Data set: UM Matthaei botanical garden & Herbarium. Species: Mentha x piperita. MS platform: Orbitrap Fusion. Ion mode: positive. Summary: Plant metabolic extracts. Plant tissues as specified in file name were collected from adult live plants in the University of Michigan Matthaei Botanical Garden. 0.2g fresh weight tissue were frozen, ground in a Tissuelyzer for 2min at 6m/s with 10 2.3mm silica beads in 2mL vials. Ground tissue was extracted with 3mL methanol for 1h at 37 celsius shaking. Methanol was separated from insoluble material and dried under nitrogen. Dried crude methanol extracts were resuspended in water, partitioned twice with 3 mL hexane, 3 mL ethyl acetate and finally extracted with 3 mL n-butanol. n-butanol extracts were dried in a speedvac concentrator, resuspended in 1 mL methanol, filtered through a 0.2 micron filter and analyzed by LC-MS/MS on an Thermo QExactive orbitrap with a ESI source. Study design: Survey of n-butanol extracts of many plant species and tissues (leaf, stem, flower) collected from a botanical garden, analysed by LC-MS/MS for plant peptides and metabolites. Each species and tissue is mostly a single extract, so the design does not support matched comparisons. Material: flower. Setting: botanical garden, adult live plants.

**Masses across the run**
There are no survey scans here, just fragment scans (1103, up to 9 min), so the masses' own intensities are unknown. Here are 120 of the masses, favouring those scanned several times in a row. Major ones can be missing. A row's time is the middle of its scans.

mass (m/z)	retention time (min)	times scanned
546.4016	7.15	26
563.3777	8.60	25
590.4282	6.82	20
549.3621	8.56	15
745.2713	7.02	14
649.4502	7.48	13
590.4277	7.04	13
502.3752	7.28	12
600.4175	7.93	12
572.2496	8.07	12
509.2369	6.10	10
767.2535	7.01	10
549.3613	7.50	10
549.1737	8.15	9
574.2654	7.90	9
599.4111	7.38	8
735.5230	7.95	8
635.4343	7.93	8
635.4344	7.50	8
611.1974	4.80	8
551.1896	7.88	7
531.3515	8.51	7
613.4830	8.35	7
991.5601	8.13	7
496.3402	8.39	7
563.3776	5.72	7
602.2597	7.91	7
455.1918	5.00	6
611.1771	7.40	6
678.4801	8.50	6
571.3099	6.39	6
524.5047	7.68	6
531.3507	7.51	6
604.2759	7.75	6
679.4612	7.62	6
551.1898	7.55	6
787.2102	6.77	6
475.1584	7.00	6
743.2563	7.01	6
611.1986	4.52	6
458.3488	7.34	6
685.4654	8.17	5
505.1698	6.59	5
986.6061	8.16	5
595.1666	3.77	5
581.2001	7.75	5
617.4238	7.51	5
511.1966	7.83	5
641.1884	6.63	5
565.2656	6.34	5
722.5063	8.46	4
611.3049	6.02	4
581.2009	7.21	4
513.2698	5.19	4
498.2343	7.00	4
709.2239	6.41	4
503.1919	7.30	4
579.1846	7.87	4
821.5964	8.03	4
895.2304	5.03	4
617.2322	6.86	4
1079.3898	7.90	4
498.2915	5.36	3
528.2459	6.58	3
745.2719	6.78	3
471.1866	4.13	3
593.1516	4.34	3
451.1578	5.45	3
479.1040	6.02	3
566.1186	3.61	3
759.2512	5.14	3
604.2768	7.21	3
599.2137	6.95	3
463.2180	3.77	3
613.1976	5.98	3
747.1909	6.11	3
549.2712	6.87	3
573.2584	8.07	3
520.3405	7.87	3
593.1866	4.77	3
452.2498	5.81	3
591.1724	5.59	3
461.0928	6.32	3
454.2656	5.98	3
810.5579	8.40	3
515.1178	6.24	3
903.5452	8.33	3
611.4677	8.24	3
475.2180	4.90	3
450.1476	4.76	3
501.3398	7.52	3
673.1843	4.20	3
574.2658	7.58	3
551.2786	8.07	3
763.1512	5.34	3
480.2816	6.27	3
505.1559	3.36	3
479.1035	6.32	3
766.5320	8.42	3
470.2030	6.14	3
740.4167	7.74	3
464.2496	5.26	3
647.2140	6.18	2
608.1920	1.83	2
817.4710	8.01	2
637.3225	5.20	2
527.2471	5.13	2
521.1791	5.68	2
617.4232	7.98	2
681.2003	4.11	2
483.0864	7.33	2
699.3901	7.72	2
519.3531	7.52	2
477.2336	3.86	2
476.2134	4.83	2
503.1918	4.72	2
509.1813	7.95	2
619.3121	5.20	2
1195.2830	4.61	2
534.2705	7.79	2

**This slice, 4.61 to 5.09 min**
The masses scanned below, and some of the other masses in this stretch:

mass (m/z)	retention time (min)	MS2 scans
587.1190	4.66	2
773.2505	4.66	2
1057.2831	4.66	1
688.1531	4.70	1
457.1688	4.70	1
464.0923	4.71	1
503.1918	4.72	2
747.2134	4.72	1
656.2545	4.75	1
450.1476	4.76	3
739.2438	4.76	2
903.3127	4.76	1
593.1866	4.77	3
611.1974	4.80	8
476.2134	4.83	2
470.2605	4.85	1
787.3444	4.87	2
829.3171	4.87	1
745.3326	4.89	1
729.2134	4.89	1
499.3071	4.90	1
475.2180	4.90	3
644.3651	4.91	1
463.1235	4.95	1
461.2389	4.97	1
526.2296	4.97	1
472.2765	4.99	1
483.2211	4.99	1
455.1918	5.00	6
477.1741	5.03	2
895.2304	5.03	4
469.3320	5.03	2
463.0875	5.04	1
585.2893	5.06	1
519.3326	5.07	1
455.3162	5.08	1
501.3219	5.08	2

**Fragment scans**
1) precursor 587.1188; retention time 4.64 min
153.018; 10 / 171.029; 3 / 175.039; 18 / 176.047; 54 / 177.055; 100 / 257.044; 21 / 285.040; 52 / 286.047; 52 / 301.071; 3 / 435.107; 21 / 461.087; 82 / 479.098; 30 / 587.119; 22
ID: C31H23O12+; most likely C31H22O12 as [M+H]+. No structure assigned. Estimated probability 0.71. Class: Flavonoids.
Peaks: 153.018: C7H5O4+; 175.039: C10H7O3+; 176.047: C10H8O3+•; 177.055: C10H9O3+; 257.044: C14H9O5+; 285.040: C15H9O6+; 286.047: C15H10O6+•; 435.107: C24H19O8+; 461.087: C25H17O9+; 479.098: C25H19O10+; 587.119: precursor

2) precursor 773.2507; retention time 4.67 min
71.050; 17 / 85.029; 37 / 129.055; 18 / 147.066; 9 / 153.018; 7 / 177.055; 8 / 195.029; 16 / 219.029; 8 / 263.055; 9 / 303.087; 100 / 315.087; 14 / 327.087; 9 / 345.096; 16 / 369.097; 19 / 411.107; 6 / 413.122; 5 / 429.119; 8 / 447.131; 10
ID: C34H45O20+; most likely C34H44O20 as [M+H]+. No structure assigned. Estimated probability 0.99.
Peaks: 71.050: C4H7O+; 85.029: C4H5O2+; 129.055: C6H9O3+; 147.066: C6H11O4+; 153.018: C7H5O4+; 177.055: C10H9O3+; 195.029: C9H7O5+; 219.029: C11H7O5+; 263.055: C13H11O6+; 303.087: C16H15O6+; 315.087: C17H15O6+; 327.087: C18H15O6+; 345.096: C18H17O7+; 369.097: C20H17O7+; 411.107: C22H19O8+; 413.122: C22H21O8+; 429.119: C22H21O9+; 447.131: C22H23O10+
Possible structures for C34H44O20 [M+H]+ (probability): alpha-Glucosyl Hesperidin, COc1ccc(C2CC(=O)c3c(O)cc(OC4OC(COC5OC(C)C(O)C(O)C5O)C(OC5OC(CO)C(O)C(O)C5O)C(O)C4O)cc3O2)cc1O, p=8%; COc1ccc(C2CC(=O)c3c(O)cc(OC4OC(COC5OC(CO)C(O)C(O)C5O)C(O)C(O)C4OC4OC(C)C(O)C(O)C4O)cc3O2)cc1O (in silico), p=5%; COc1ccc(C2CC(=O)c3c(O)cc(OC4OC(COC5OC(C)C(O)C(O)C5O)C(O)C(O)C4OC4OC(CO)C(O)C(O)C4O)cc3O2)cc1O, p=4%; COc1cc(C2CC(=O)c3c(O)cc(OC4OC(CO)C(O)C(O)C4O)cc3O2)ccc1OC1OC(COC2OC(C)C(O)C(O)C2O)C(O)C(O)C1O, p=4%; something else, p=79%

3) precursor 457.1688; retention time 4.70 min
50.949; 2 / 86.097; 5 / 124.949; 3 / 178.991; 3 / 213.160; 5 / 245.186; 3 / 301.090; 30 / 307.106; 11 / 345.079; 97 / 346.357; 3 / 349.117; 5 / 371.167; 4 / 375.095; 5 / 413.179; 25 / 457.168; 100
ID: C19H30NaO11+; most likely C19H30O11 as [M+Na]+. No structure assigned. This scan alone may not settle the call. Estimated probability 0.84.
Peaks: 301.090: C11H18NaO8+; 345.079: C12H18NaO10+; 371.167: C16H28NaO8+ loss of C3H2O3; 413.179: C18H30NaO9+ loss of CO2; 457.168: precursor

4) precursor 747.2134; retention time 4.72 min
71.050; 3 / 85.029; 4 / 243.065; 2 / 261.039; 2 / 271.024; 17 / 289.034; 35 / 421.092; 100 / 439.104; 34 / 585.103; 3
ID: Ion formula probably C33H40NaO18+. Estimated probability 0.53.
Peaks: 85.029: C4H5O2+; 289.034: C14H9O7+; 439.104: C23H19O9+

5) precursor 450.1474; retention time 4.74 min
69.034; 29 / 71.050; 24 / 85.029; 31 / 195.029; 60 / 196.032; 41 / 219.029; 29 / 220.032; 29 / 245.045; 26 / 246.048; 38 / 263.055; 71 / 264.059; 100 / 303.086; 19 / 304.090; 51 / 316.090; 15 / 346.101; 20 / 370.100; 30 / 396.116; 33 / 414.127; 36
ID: Reads as metal adduct ion. Estimated probability 0.55.

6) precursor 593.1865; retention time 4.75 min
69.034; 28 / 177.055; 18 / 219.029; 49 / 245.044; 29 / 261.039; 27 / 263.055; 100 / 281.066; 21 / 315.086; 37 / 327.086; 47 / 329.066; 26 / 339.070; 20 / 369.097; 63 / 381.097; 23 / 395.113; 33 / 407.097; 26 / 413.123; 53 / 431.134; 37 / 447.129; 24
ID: Ion formula C28H33O14+; adduct and structure open. Estimated probability 1.00.
Peaks: 69.034: C4H5O+; 177.055: C10H9O3+; 219.029: C11H7O5+; 245.044: C13H9O5+; 261.039: C13H9O6+; 263.055: C13H11O6+; 281.066: C13H13O7+; 315.086: C17H15O6+; 327.086: C18H15O6+; 329.066: C17H13O7+; 339.070: C15H15O9+; 369.097: C20H17O7+; 381.097: C21H17O7+; 395.113: C22H19O7+; 407.097: C19H19O10+; 413.123: C22H21O8+; 431.134: C22H23O9+; 447.129: C22H23O10+

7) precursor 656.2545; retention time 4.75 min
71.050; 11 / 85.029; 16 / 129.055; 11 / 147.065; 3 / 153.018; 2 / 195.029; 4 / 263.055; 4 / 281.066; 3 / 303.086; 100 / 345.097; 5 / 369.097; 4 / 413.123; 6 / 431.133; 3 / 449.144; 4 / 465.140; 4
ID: C30H42NO15+; most likely C30H38O15 as [M+NH4]+. No structure assigned. Estimated probability 0.99.
Peaks: 71.050: C4H7O+; 85.029: C4H5O2+; 129.055: C6H9O3+; 263.055: C13H11O6+; 303.086: C16H15O6+; 345.097: C18H17O7+; 449.144: C22H25O10+

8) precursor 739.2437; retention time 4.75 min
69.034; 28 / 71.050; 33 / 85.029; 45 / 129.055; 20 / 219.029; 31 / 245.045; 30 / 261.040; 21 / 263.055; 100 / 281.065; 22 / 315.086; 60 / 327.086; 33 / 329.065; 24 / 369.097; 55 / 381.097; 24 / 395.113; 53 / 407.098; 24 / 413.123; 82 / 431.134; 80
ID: Ion formula probably C34H43O18+. Estimated probability 0.76.
Peaks: 69.034: C4H5O+; 71.050: C4H7O+; 85.029: C4H5O2+; 129.055: C6H9O3+; 219.029: C11H7O5+; 245.045: C13H9O5+; 261.040: C13H9O6+; 263.055: C13H11O6+; 281.065: C13H13O7+; 315.086: C17H15O6+; 327.086: C18H15O6+; 329.065: C17H13O7+; 369.097: C20H17O7+; 381.097: C21H17O7+; 395.113: C22H19O7+; 407.098: C19H19O10+; 413.123: C22H21O8+; 431.134: C22H23O9+

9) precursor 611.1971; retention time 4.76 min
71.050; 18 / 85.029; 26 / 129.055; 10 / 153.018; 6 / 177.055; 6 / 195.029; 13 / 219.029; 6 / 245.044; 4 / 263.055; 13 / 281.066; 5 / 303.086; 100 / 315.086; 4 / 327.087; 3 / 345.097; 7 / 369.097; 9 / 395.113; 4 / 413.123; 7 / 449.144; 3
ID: Neohesperidin, COc1ccc(C2CC(=O)c3c(O)cc(OC4OC(CO)C(O)C(O)C4OC4OC(C)C(O)C(O)C4O)cc3O2)cc1O or a close isomer (C28H34O15, [M+H]+). Estimated probability 0.96.
Peaks: 71.050: C4H7O+; 85.029: C4H5O2+; 129.055: C6H9O3+; 153.018: C7H5O4+; 177.055: C10H9O3+; 195.029: C9H7O5+; 219.029: C11H7O5+; 263.055: C13H11O6+; 281.066: C13H13O7+; 303.086: C16H15O6+; 345.097: C18H17O7+; 369.097: C20H17O7+; 413.123: C22H21O8+

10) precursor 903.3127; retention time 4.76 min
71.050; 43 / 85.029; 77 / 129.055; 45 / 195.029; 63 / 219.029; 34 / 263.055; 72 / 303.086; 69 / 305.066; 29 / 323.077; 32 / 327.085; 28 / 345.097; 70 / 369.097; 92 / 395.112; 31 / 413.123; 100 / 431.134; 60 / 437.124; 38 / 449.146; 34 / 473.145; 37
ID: Ion formula probably C40H55O23+. Estimated probability 0.59.
Peaks: 71.050: C4H7O+; 85.029: C4H5O2+; 129.055: C6H9O3+; 195.029: C9H7O5+; 219.029: C11H7O5+; 263.055: C13H11O6+; 303.086: C16H15O6+; 305.066: C15H13O7+; 323.077: C15H15O8+; 345.097: C18H17O7+; 369.097: C20H17O7+; 395.112: C22H19O7+; 413.123: C22H21O8+; 431.134: C22H23O9+; 437.124: C24H21O8+; 449.146: C22H25O10+; 473.145: C24H25O10+

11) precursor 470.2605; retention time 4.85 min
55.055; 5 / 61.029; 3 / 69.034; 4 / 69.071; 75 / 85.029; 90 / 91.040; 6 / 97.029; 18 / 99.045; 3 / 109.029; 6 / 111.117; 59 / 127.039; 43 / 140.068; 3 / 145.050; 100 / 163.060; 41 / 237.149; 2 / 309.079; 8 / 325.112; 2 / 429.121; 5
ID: C20H40NO11+; most likely C20H36O11 as [M+NH4]+. No structure assigned. Estimated probability 0.99. Class: Fatty Acyls.
Peaks: 55.055: C4H7+; 69.034: C4H5O+; 69.071: C5H9+; 85.029: C4H5O2+; 91.040: C3H7O3+; 97.029: C5H5O2+; 109.029: C6H5O2+; 111.117: C8H15+; 127.039: C6H7O3+; 145.050: C6H9O4+; 163.060: C6H11O5+

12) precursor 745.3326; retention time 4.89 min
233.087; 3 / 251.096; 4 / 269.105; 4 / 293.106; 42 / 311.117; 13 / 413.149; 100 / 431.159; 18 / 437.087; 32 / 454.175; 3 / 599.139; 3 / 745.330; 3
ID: Ranked ion formulas (unconfirmed): C42H53N2O6S2+, score 0.22.

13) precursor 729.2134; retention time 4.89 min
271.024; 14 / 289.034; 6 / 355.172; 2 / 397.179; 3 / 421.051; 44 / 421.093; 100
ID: Ranked ion formulas (unconfirmed): C34H37N2O16+, score 0.24; C46H33O9+, score 0.21.

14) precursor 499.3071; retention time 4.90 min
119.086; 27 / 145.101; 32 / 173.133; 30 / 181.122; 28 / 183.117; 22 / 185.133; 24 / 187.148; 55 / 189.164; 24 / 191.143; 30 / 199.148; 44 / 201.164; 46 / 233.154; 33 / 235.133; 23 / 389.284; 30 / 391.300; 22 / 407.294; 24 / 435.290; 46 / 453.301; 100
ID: Ion formula C30H43O6+; adduct and structure open. Estimated probability 1.00.
Peaks: 119.086: C9H11+; 145.101: C11H13+; 173.133: C13H17+; 181.122: C11H17O2+; 183.117: C14H15+; 185.133: C14H17+; 187.148: C14H19+; 189.164: C14H21+; 191.143: C13H19O+; 199.148: C15H19+; 201.164: C15H21+; 233.154: C15H21O2+; 235.133: C14H19O3+; 389.284: C28H37O+; 391.300: C28H39O+; 407.294: C28H39O2+ loss of C2H4O4; 435.290: C29H39O3+ loss of CH2O2 + H2O; 453.301: C29H41O4+ loss of CH2O2

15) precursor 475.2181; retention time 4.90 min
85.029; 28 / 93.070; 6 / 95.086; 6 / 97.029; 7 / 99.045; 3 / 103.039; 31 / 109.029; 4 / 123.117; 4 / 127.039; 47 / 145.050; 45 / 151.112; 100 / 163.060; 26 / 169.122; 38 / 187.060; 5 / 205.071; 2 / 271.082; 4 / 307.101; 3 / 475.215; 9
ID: Ion formula C22H35O11+; adduct and structure open. Estimated probability 0.99. Class: Saccharolipids.
Peaks: 85.029: C4H5O2+; 93.070: C7H9+; 95.086: C7H11+; 97.029: C5H5O2+; 103.039: C4H7O3+; 109.029: C6H5O2+; 123.117: C9H15+; 127.039: C6H7O3+; 145.050: C6H9O4+; 151.112: C10H15O+; 163.060: C6H11O5+; 169.122: C10H17O2+; 187.060: C8H11O5+; 475.215: precursor

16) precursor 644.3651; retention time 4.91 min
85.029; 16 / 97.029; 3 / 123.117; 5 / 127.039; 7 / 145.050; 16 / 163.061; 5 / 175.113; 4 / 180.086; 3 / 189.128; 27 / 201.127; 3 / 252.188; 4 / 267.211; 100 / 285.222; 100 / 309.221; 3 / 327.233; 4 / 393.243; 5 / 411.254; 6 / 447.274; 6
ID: C32H54NO12+; most likely C32H50O12 as [M+NH4]+. No structure assigned. Estimated probability 0.72.
Peaks: 85.029: C4H5O2+; 123.117: C9H15+; 127.039: C6H7O3+; 145.050: C6H9O4+; 163.061: C6H11O5+; 175.113: C12H15O+; 189.128: C13H17O+; 267.211: C20H27+; 285.222: C20H29O+; 327.233: C22H31O2+; 447.274: C26H39O6+

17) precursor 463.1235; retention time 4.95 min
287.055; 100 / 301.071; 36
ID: Ion formula C22H23O11+; adduct and structure open. Estimated probability 0.98.
Peaks: 287.055: C15H11O6+; 301.071: C16H13O6+

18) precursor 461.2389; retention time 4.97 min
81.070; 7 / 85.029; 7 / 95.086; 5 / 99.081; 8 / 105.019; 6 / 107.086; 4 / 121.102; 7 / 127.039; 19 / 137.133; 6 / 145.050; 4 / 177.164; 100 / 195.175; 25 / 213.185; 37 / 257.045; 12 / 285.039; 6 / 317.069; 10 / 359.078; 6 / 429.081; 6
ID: C22H37O10+; most likely C22H36O10 as [M+H]+. No structure assigned. Estimated probability 0.74.
Peaks: 81.070: C6H9+; 85.029: C4H5O2+; 95.086: C7H11+; 99.081: C6H11O+; 105.019: C3H5O4+; 121.102: C9H13+; 127.039: C6H7O3+; 137.133: C10H17+; 177.164: C13H21+; 195.175: C13H23O+; 213.185: C13H25O2+

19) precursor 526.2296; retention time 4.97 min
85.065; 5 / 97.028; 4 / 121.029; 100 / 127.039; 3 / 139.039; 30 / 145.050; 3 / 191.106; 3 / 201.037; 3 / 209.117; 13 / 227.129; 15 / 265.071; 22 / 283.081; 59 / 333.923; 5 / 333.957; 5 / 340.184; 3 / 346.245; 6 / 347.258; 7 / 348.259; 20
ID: C25H36NO11+; most likely C25H32O11 as [M+NH4]+. No structure assigned. Estimated probability 0.98.
Peaks: 85.065: C5H9O+; 97.028: C5H5O2+; 121.029: C7H5O2+; 139.039: C7H7O3+; 209.117: C12H17O3+; 227.129: C12H19O4+; 265.071: C13H13O6+; 283.081: C13H15O7+; 347.258: C22H35O3+
Possible structures for C25H32O11 [M+NH4]+ (probability): O=C(O)CC1CCC(=O)C1CC=CCCOC1OC(COC(=O)c2ccc(O)cc2)C(O)C(O)C1O (in silico), p=19%; something else, p=81%

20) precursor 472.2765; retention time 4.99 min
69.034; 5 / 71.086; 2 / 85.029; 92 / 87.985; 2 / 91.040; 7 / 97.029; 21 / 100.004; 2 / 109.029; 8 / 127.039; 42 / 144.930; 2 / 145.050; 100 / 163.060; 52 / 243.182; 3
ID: C20H42NO11+; most likely C20H38O11 as [M+NH4]+. No structure assigned. Estimated probability 0.98. Class: Fatty Acyls.
Peaks: 69.034: C4H5O+; 85.029: C4H5O2+; 91.040: C3H7O3+; 97.029: C5H5O2+; 109.029: C6H5O2+; 127.039: C6H7O3+; 145.050: C6H9O4+; 163.060: C6H11O5+
Possible structures for C20H38O11 [M+NH4]+ (probability): CCCCCCCCOC1OC(CO)C(OC2OC(CO)C(O)C(O)C2O)C(O)C1O, p=18%; something else, p=82%

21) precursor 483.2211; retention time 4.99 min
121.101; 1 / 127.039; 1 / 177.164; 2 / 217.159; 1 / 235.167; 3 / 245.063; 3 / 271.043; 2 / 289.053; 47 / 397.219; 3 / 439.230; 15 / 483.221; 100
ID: Appears at about the same time as scan 18, and together they fit one molecule, C22H36O10, as [M+H]+ there and [M+Na]+ here. The ion is then C22H36NaO10+.
Peaks: 235.167: C13H24NaO2+; 245.063: C8H14NaO7+; 289.053: C9H14NaO9+; 397.219: C19H34NaO7+ loss of C3H2O3; 439.230: C21H36NaO8+ loss of CO2; 483.221: precursor
Possible structures for C22H36O10 [M+Na]+ (probability): CC1=C(CCC(C)O)C(C)(C)CC(OC2OC(COC(=O)CC(=O)O)C(O)C(O)C2O)C1 (in silico), p=8%; CC(C=CC1C(C)CC(O)CC1(C)C)OC1OC(COC(=O)CC(=O)O)C(O)C(O)C1O (in silico), p=5%; something else, p=87%

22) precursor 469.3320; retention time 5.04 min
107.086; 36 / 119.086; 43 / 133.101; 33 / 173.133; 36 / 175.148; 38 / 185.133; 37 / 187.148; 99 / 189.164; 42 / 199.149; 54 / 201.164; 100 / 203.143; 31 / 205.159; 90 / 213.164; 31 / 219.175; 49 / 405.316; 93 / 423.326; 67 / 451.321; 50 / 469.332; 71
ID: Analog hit: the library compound | C=C(C)C1CCC2(C(=O)O)CCC3(C)C(CCC4C5(C)CCC(=O)C(C)(C)C5C(O)CC43C)C12 | [M+H]+ | delta -2.0157 | -H2. Likely C30H44O4, observed as [M+H]+. Suggests two fewer hydrogens (one more ring or double bond). Treat the relationship as a lead only.
Peaks: 107.086: C8H11+; 119.086: C9H11+; 133.101: C10H13+; 173.133: C13H17+; 175.148: C13H19+; 185.133: C14H17+; 187.148: C14H19+; 189.164: C14H21+; 199.149: C15H19+; 201.164: C15H21+; 203.143: C14H19O+; 205.159: C14H21O+; 213.164: C16H21+; 219.175: C15H23O+; 405.316: C29H41O+ loss of CH2O2 + H2O; 451.321: C30H43O3+ loss of H2O; 469.332: precursor

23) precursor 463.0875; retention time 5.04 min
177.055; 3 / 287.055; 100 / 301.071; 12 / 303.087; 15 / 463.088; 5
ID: Ion formula C21H19O12+; adduct and structure open. Estimated probability 1.00. Class: Flavonoids.
Peaks: 287.055: C15H11O6+; 301.071: C16H13O6+; 303.087: C16H15O6+; 463.088: precursor

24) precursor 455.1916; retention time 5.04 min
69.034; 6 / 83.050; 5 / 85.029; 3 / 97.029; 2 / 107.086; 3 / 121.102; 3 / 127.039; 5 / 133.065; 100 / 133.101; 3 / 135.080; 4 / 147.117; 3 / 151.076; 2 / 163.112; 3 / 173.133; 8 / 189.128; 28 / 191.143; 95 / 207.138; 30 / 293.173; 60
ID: Ion formula probably C22H31O10+. Estimated probability 0.51.
Peaks: 69.034: C4H5O+; 83.050: C5H7O+; 127.039: C6H7O3+; 133.065: C9H9O+; 135.080: C9H11O+; 173.133: C13H17+; 189.128: C13H17O+; 191.143: C13H19O+; 207.138: C13H19O2+

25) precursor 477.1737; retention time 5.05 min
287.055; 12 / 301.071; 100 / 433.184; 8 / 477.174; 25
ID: Ion formula C22H30NaO10+; adduct and structure open. This scan alone may not settle the call.

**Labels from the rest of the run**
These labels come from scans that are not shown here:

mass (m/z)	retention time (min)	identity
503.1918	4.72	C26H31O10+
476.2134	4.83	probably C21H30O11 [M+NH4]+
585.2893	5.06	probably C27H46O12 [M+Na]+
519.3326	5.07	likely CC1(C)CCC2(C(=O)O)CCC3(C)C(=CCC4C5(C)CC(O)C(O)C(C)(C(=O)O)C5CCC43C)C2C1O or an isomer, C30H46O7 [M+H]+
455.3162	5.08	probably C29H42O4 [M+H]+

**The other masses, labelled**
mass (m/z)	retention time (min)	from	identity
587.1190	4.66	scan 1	probably C31H22O12 [M+H]+
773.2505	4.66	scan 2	probably C34H44O20 [M+H]+
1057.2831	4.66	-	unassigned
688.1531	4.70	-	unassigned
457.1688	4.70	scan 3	probably C19H30O11 [M+Na]+
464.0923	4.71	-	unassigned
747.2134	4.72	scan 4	tentatively C33H40NaO18+
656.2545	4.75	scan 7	probably C30H38O15 [M+NH4]+
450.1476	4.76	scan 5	probably a metal adduct ion
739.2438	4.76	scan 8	tentatively C34H43O18+
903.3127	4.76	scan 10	tentatively C40H55O23+
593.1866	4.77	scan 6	C28H33O14+
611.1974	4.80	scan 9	Neohesperidin or an isomer, C28H34O15 [M+H]+
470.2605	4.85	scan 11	probably C20H36O11 [M+NH4]+
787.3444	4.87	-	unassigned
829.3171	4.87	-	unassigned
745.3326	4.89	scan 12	unassigned
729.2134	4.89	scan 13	unassigned
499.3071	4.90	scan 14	C30H43O6+
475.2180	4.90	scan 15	C22H35O11+
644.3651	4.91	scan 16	probably C32H50O12 [M+NH4]+
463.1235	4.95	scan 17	C22H23O11+
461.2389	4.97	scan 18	probably C22H36O10 [M+H]+
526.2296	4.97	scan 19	probably C25H32O11 [M+NH4]+
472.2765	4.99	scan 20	probably C20H38O11 [M+NH4]+
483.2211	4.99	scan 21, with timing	probably [M+Na]+ of the molecule that gives 461.2389 (C22H36O10)
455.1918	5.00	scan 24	tentatively C22H31O10+
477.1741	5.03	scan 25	probably C22H30NaO10+
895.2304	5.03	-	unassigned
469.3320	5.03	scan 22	probably C30H44O4 [M+H]+
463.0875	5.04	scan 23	C21H19O12+
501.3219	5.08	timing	probably [M+H-H2O]+ of the molecule that gives 519.3326 (C30H46O7)

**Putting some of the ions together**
- At 4.97 min, 2 masses probably come from one molecule, C22H36O10: 461.2389 [M+H]+ and 483.2211 [M+Na]+.
- At 5.07 min, 2 masses probably come from one molecule, likely CC1(C)CCC2(C(=O)O)CCC3(C)C(=CCC4C5(C)CC(O)C(O)C(C)(C(=O)O)C5CCC43C)C2C1O or an isomer (C30H46O7): 519.3326 [M+H]+ and 501.3219 [M+H-H2O]+.